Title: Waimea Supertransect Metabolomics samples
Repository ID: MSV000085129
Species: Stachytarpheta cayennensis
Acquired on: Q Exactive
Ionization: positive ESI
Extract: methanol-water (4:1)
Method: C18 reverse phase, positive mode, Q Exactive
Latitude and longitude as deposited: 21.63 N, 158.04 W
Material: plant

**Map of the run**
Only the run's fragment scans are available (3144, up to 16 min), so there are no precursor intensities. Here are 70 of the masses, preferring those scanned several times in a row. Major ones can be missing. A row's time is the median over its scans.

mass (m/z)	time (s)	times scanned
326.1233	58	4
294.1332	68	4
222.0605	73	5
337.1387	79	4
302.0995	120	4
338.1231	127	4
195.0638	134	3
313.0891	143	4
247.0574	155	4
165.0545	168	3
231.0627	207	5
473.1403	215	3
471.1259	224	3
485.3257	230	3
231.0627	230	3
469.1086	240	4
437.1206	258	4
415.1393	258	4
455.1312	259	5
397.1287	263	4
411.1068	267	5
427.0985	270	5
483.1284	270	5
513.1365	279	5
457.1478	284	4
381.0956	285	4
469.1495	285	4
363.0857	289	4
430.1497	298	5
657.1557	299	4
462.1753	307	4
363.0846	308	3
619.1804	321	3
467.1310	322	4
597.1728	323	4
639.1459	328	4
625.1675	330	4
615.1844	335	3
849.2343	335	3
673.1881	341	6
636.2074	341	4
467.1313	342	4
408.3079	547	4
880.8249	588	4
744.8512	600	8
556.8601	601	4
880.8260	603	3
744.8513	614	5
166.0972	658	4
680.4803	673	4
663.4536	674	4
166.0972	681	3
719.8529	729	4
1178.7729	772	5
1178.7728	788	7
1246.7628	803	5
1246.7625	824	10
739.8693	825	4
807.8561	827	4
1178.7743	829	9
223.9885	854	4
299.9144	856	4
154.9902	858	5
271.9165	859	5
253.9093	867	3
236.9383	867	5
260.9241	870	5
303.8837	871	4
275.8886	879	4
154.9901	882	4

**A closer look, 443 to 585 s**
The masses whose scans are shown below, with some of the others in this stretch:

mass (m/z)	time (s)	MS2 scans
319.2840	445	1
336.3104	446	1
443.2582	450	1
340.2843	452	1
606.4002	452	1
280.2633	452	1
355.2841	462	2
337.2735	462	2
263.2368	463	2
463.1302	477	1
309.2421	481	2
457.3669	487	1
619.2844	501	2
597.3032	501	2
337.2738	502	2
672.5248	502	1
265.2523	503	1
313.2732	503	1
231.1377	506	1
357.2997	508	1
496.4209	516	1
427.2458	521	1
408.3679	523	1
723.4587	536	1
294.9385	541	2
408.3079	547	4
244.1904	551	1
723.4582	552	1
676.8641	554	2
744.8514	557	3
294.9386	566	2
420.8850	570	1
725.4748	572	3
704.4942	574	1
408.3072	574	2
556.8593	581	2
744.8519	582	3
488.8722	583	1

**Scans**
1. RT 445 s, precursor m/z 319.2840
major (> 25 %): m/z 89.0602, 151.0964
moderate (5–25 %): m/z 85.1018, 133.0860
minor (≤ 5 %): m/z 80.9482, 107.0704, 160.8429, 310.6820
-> C18H38O4, [M+H]+: Triethylene Glycol Monododecyl Ether or an isomer (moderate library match). C(CCCCCCC)CCCCOCCOCCOCCO Branching and double-bond position are not determined by this spectrum.
Assigned peaks: 85.1018 = C6H13+; 107.0704 = C4H11O3+; 151.0964 = C6H15O4+ (loss of C12H24)

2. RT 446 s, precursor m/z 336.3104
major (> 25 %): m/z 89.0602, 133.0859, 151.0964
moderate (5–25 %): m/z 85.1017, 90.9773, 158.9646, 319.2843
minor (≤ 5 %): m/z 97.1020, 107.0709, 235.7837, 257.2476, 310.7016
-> Elutes with scan 1, and the two masses fit one molecule, C18H38O4, as [M+H]+ there and [M+NH4]+ here. [M+NH4]+ of C18H38O4; probably Triethylene Glycol Monododecyl Ether, CCCCCCCCCCCCOCCOCCOCCO or a near isomer. (p = 0.72).
Assigned peaks: 85.1017 = C6H13+; 151.0964 = C6H15O4+ (loss of C12H27N); 319.2843 = C18H39O4+ (loss of NH3)

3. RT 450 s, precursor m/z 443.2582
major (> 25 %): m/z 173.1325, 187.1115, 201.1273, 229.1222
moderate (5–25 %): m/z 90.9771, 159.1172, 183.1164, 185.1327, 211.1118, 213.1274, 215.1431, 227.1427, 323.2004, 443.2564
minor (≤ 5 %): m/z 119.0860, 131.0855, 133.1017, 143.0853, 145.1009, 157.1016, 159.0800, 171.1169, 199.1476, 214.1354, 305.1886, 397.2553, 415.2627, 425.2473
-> Best ion formula, uncertain: C30H35O3+. This ion alone may not settle the call. (p = 0.81).
Assigned peaks: 131.0855 = C10H11+; 157.1016 = C12H13+; 159.1172 = C12H15+; 173.1325 = C13H17+; 183.1164 = C14H15+; 185.1327 = C14H17+; 187.1115 = C13H15O+; 199.1476 = C15H19+; 201.1273 = C14H17O+; 211.1118 = C15H15O+; 213.1274 = C15H17O+; 215.1431 = C15H19O+; 227.1427 = C16H19O+; 229.1222 = C15H17O2+; 323.2004 = C22H27O2+ (loss of C8H8O); 443.2564 = C30H35O3+ (precursor)

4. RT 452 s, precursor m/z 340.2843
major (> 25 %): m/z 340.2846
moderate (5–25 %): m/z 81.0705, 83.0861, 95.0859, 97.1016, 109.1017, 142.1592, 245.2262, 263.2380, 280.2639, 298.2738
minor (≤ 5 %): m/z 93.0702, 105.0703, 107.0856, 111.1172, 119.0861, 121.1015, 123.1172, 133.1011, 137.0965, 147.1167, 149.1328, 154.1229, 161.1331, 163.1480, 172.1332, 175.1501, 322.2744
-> Ion formula C20H38NO3+; adduct and structure open. (p = 1.00).
Assigned peaks: 81.0705 = C6H9+; 83.0861 = C6H11+; 93.0702 = C7H9+; 95.0859 = C7H11+; 97.1016 = C7H13+; 105.0703 = C8H9+; 107.0856 = C8H11+; 109.1017 = C8H13+; 111.1172 = C8H15+; 119.0861 = C9H11+; 121.1015 = C9H13+; 123.1172 = C9H15+; 133.1011 = C10H13+; 137.0965 = C9H13O+; 142.1592 = C9H20N+ (loss of C11H18O3); 147.1167 = C11H15+; 149.1328 = C11H17+ (loss of C9H21NO3); 154.1229 = C9H16NO+ (loss of C11H22O2); 161.1331 = C12H17+; 163.1480 = C12H19+ (loss of C8H19NO3); 172.1332 = C9H18NO2+ (loss of C11H20O); 245.2262 = C18H29+; 263.2380 = C18H31O+ (loss of C2H7NO2); 280.2639 = C18H34NO+ (loss of C2H4O2); 298.2738 = C18H36NO2+ (loss of C2H2O); 322.2744 = C20H36NO2+ (loss of H2O); 340.2846 = C20H38NO3+ (precursor)

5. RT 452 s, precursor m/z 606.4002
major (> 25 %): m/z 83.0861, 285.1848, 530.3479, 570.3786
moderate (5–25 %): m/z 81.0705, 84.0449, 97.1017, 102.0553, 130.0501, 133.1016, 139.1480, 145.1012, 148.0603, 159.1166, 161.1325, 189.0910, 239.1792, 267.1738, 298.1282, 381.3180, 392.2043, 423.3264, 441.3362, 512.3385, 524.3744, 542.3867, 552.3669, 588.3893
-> Best ion formula, uncertain: C34H56NO8+. (p = 0.67).
Assigned peaks: 81.0705 = C6H9+; 83.0861 = C6H11+; 84.0449 = C4H6NO+; 97.1017 = C7H13+; 102.0553 = C4H8NO2+; 130.0501 = C5H8NO3+; 133.1016 = C10H13+; 139.1480 = C10H19+; 145.1012 = C11H13+; 148.0603 = C5H10NO4+; 159.1166 = C12H15+; 161.1325 = C12H17+; 189.0910 = C12H13O2+; 239.1792 = C18H23+; 285.1848 = C19H25O2+; 298.1282 = C14H20NO6+; 423.3264 = C29H43O2+ (loss of C5H13NO6); 441.3362 = C29H45O3+ (loss of C5H11NO5); 512.3385 = C31H46NO5+; 524.3744 = C33H50NO4+; 530.3479 = C31H48NO6+ (loss of C3H8O2); 542.3867 = C33H52NO5+ (loss of CH2O2 + H2O); 552.3669 = C31H52O8+•; 570.3786 = C34H52NO6+ (loss of 2 H2O); 588.3893 = C34H54NO7+ (loss of H2O)

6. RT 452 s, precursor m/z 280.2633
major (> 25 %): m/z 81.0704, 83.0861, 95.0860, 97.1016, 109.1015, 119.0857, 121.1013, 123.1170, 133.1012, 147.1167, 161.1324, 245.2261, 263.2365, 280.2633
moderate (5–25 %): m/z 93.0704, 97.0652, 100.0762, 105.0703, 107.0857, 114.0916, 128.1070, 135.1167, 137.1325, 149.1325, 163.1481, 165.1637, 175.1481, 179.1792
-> Ion formula C18H34NO+; adduct and structure open. (p = 0.99). Likely class: Fatty Acyls.
Assigned peaks: 81.0704 = C6H9+ (loss of C12H25NO); 83.0861 = C6H11+ (loss of C12H23NO); 93.0704 = C7H9+ (loss of C11H25NO); 95.0860 = C7H11+ (loss of C11H23NO); 97.0652 = C6H9O+ (loss of C12H25N); 97.1016 = C7H13+ (loss of C11H21NO); 100.0762 = C5H10NO+ (loss of C13H24); 105.0703 = C8H9+; 107.0857 = C8H11+ (loss of C10H23NO); 109.1015 = C8H13+ (loss of C10H21NO); 114.0916 = C6H12NO+ (loss of C12H22); 119.0857 = C9H11+; 121.1013 = C9H13+ (loss of C9H21NO); 123.1170 = C9H15+ (loss of C9H19NO); 128.1070 = C7H14NO+ (loss of C11H20); 133.1012 = C10H13+; 135.1167 = C10H15+ (loss of C8H19NO); 137.1325 = C10H17+ (loss of C8H17NO); 147.1167 = C11H15+; 149.1325 = C11H17+ (loss of C7H17NO); 163.1481 = C12H19+ (loss of C6H15NO); 165.1637 = C12H21+ (loss of C6H13NO); 179.1792 = C13H23+ (loss of C5H11NO); 245.2261 = C18H29+ (loss of H2O + NH3); 263.2365 = C18H31O+ (loss of NH3); 280.2633 = C18H34NO+ (precursor)

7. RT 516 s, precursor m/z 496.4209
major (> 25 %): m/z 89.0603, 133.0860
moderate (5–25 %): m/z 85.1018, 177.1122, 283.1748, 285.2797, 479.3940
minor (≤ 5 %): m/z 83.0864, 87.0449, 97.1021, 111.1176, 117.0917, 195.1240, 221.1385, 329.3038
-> [M+NH4]+ of C26H54O7; a weak lead is 3,6,9,12,15,18-Hexaoxadotriacontan-1-ol, CCCCCCCCCCCCCCOCCOCCOCCOCCOCCOCCO or something close to it. (p = 0.59).
Assigned peaks: 83.0864 = C6H11+; 85.1018 = C6H13+; 97.1021 = C7H13+; 117.0917 = C6H13O2+; 283.1748 = C12H27O7+; 479.3940 = C26H55O7+ (loss of NH3)

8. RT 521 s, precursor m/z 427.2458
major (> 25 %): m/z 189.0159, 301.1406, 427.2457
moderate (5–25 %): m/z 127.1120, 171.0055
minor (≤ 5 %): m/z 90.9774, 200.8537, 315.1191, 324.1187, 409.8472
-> Likely formula C24H36O5 ([M+Na]+, ion C24H36NaO5+). (p = 0.87).
Structure candidates for C24H36O5 [M+Na]+, most likely first: 2-O-octanoyl 1-O-octyl benzene-1,2-dicarboxylate, CCCCCCCCOC(=O)c1ccccc1C(=O)OC(=O)CCCCCCC (11%); CCCCC(CC)COC(=O)c1ccccc1C(=O)OCC(CC)CCC(C)=O (in silico) (6%); other (83%)
Assigned peaks: 127.1120 = C8H15O+; 189.0159 = C8H6NaO4+; 301.1406 = C16H22NaO4+ (loss of C8H14O); 427.2457 = C24H36NaO5+ (precursor)

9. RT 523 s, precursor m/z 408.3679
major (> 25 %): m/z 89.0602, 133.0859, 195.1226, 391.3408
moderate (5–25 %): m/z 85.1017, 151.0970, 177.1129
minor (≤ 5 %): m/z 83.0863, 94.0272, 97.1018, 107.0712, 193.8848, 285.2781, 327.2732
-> [M+NH4]+ of C22H46O5; a weak lead is 2-[2-[2-(2-tetradecoxyethoxy)ethoxy]ethoxy]ethanol, CCCCCCCCCCCCCCOCCOCCOCCOCCO or something close to it. (p = 0.68).
Assigned peaks: 85.1017 = C6H13+; 151.0970 = C6H15O4+; 195.1226 = C8H19O5+

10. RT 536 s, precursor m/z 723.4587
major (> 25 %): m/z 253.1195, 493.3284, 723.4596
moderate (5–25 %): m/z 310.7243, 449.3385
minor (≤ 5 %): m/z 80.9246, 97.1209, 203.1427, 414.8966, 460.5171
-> Ranked ion formulas (unconfirmed): C40H68O9P+ 0.35.

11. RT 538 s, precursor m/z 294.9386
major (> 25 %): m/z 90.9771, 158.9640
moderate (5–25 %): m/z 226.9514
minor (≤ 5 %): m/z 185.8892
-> Likely salt cluster ion. (p = 0.80)

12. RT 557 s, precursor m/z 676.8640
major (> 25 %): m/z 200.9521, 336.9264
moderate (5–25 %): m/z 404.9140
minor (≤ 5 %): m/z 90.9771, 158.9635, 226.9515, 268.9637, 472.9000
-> Likely inorganic or metal-containing ion. (p = 0.80)

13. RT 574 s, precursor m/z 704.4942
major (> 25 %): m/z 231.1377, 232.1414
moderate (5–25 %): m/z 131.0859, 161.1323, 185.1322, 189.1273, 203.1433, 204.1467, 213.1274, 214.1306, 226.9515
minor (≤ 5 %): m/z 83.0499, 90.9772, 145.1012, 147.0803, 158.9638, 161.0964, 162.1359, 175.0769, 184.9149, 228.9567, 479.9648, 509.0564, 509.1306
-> Small ions: 161.1323 C12H17+, 131.0859 C10H11+.

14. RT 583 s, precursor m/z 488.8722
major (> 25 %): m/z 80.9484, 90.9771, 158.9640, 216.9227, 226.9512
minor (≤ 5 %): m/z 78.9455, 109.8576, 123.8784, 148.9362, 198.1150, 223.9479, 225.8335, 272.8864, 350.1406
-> Likely inorganic or metal-containing ion. (p = 0.80)

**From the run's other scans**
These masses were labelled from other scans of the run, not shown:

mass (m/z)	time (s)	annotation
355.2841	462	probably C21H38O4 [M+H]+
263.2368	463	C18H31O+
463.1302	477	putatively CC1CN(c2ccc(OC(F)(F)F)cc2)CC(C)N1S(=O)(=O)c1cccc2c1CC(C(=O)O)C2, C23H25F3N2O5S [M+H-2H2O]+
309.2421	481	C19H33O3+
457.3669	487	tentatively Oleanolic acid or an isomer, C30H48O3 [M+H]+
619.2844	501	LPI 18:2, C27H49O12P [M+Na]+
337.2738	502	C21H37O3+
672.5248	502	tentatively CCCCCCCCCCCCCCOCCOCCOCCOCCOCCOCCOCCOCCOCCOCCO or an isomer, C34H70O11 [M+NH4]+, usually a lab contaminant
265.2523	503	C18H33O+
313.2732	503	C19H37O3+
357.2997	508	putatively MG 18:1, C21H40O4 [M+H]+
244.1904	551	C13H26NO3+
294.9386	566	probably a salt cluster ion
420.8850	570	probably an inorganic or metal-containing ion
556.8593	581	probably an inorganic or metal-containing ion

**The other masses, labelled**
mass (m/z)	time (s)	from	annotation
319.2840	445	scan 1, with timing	probably [M+H]+ of the molecule that gives 336.3104 (likely Triethylene Glycol Monododecyl Ether or an isomer), usually a lab contaminant
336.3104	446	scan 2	likely Triethylene Glycol Monododecyl Ether or an isomer, C18H38O4 [M+NH4]+, usually a lab contaminant
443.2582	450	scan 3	tentatively C30H35O3+
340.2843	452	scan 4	C20H38NO3+
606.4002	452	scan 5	tentatively C34H56NO8+
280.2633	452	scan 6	C18H34NO+
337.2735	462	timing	probably [M+H-H2O]+ of the molecule that gives 355.2841 (C21H38O4)
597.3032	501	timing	probably [M+H]+ of the molecule that gives 619.2844 (LPI 18:2)
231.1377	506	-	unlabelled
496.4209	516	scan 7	tentatively 3,6,9,12,15,18-Hexaoxadotriacontan-1-ol or an isomer, C26H54O7 [M+NH4]+, usually a lab contaminant
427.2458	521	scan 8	probably C24H36O5 [M+Na]+
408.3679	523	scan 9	tentatively 2-[2-[2-(2-tetradecoxyethoxy)ethoxy]ethoxy]ethanol or an isomer, C22H46O5 [M+NH4]+, usually a lab contaminant
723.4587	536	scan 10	unlabelled
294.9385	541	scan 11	probably a salt cluster ion
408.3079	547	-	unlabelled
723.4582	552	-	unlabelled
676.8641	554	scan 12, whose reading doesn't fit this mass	unlabelled
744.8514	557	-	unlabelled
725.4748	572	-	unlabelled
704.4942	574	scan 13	unlabelled
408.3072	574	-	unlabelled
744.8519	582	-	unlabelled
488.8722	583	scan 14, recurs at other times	probably an inorganic or metal-containing ion (perhaps background, or a peak's tail)

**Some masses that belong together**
- At 446 s, 2 masses probably come from one molecule, likely Triethylene Glycol Monododecyl Ether or an isomer (C18H38O4), usually a lab contaminant: 336.3104 [M+NH4]+ and 319.2840 [M+H]+.
- At 462 s, 2 masses probably come from one molecule, C21H38O4: 355.2841 [M+H]+ and 337.2735 [M+H-H2O]+.
- At 501 s, 2 masses probably come from one molecule, LPI 18:2 (C27H49O12P): 619.2844 [M+Na]+ and 597.3032 [M+H]+.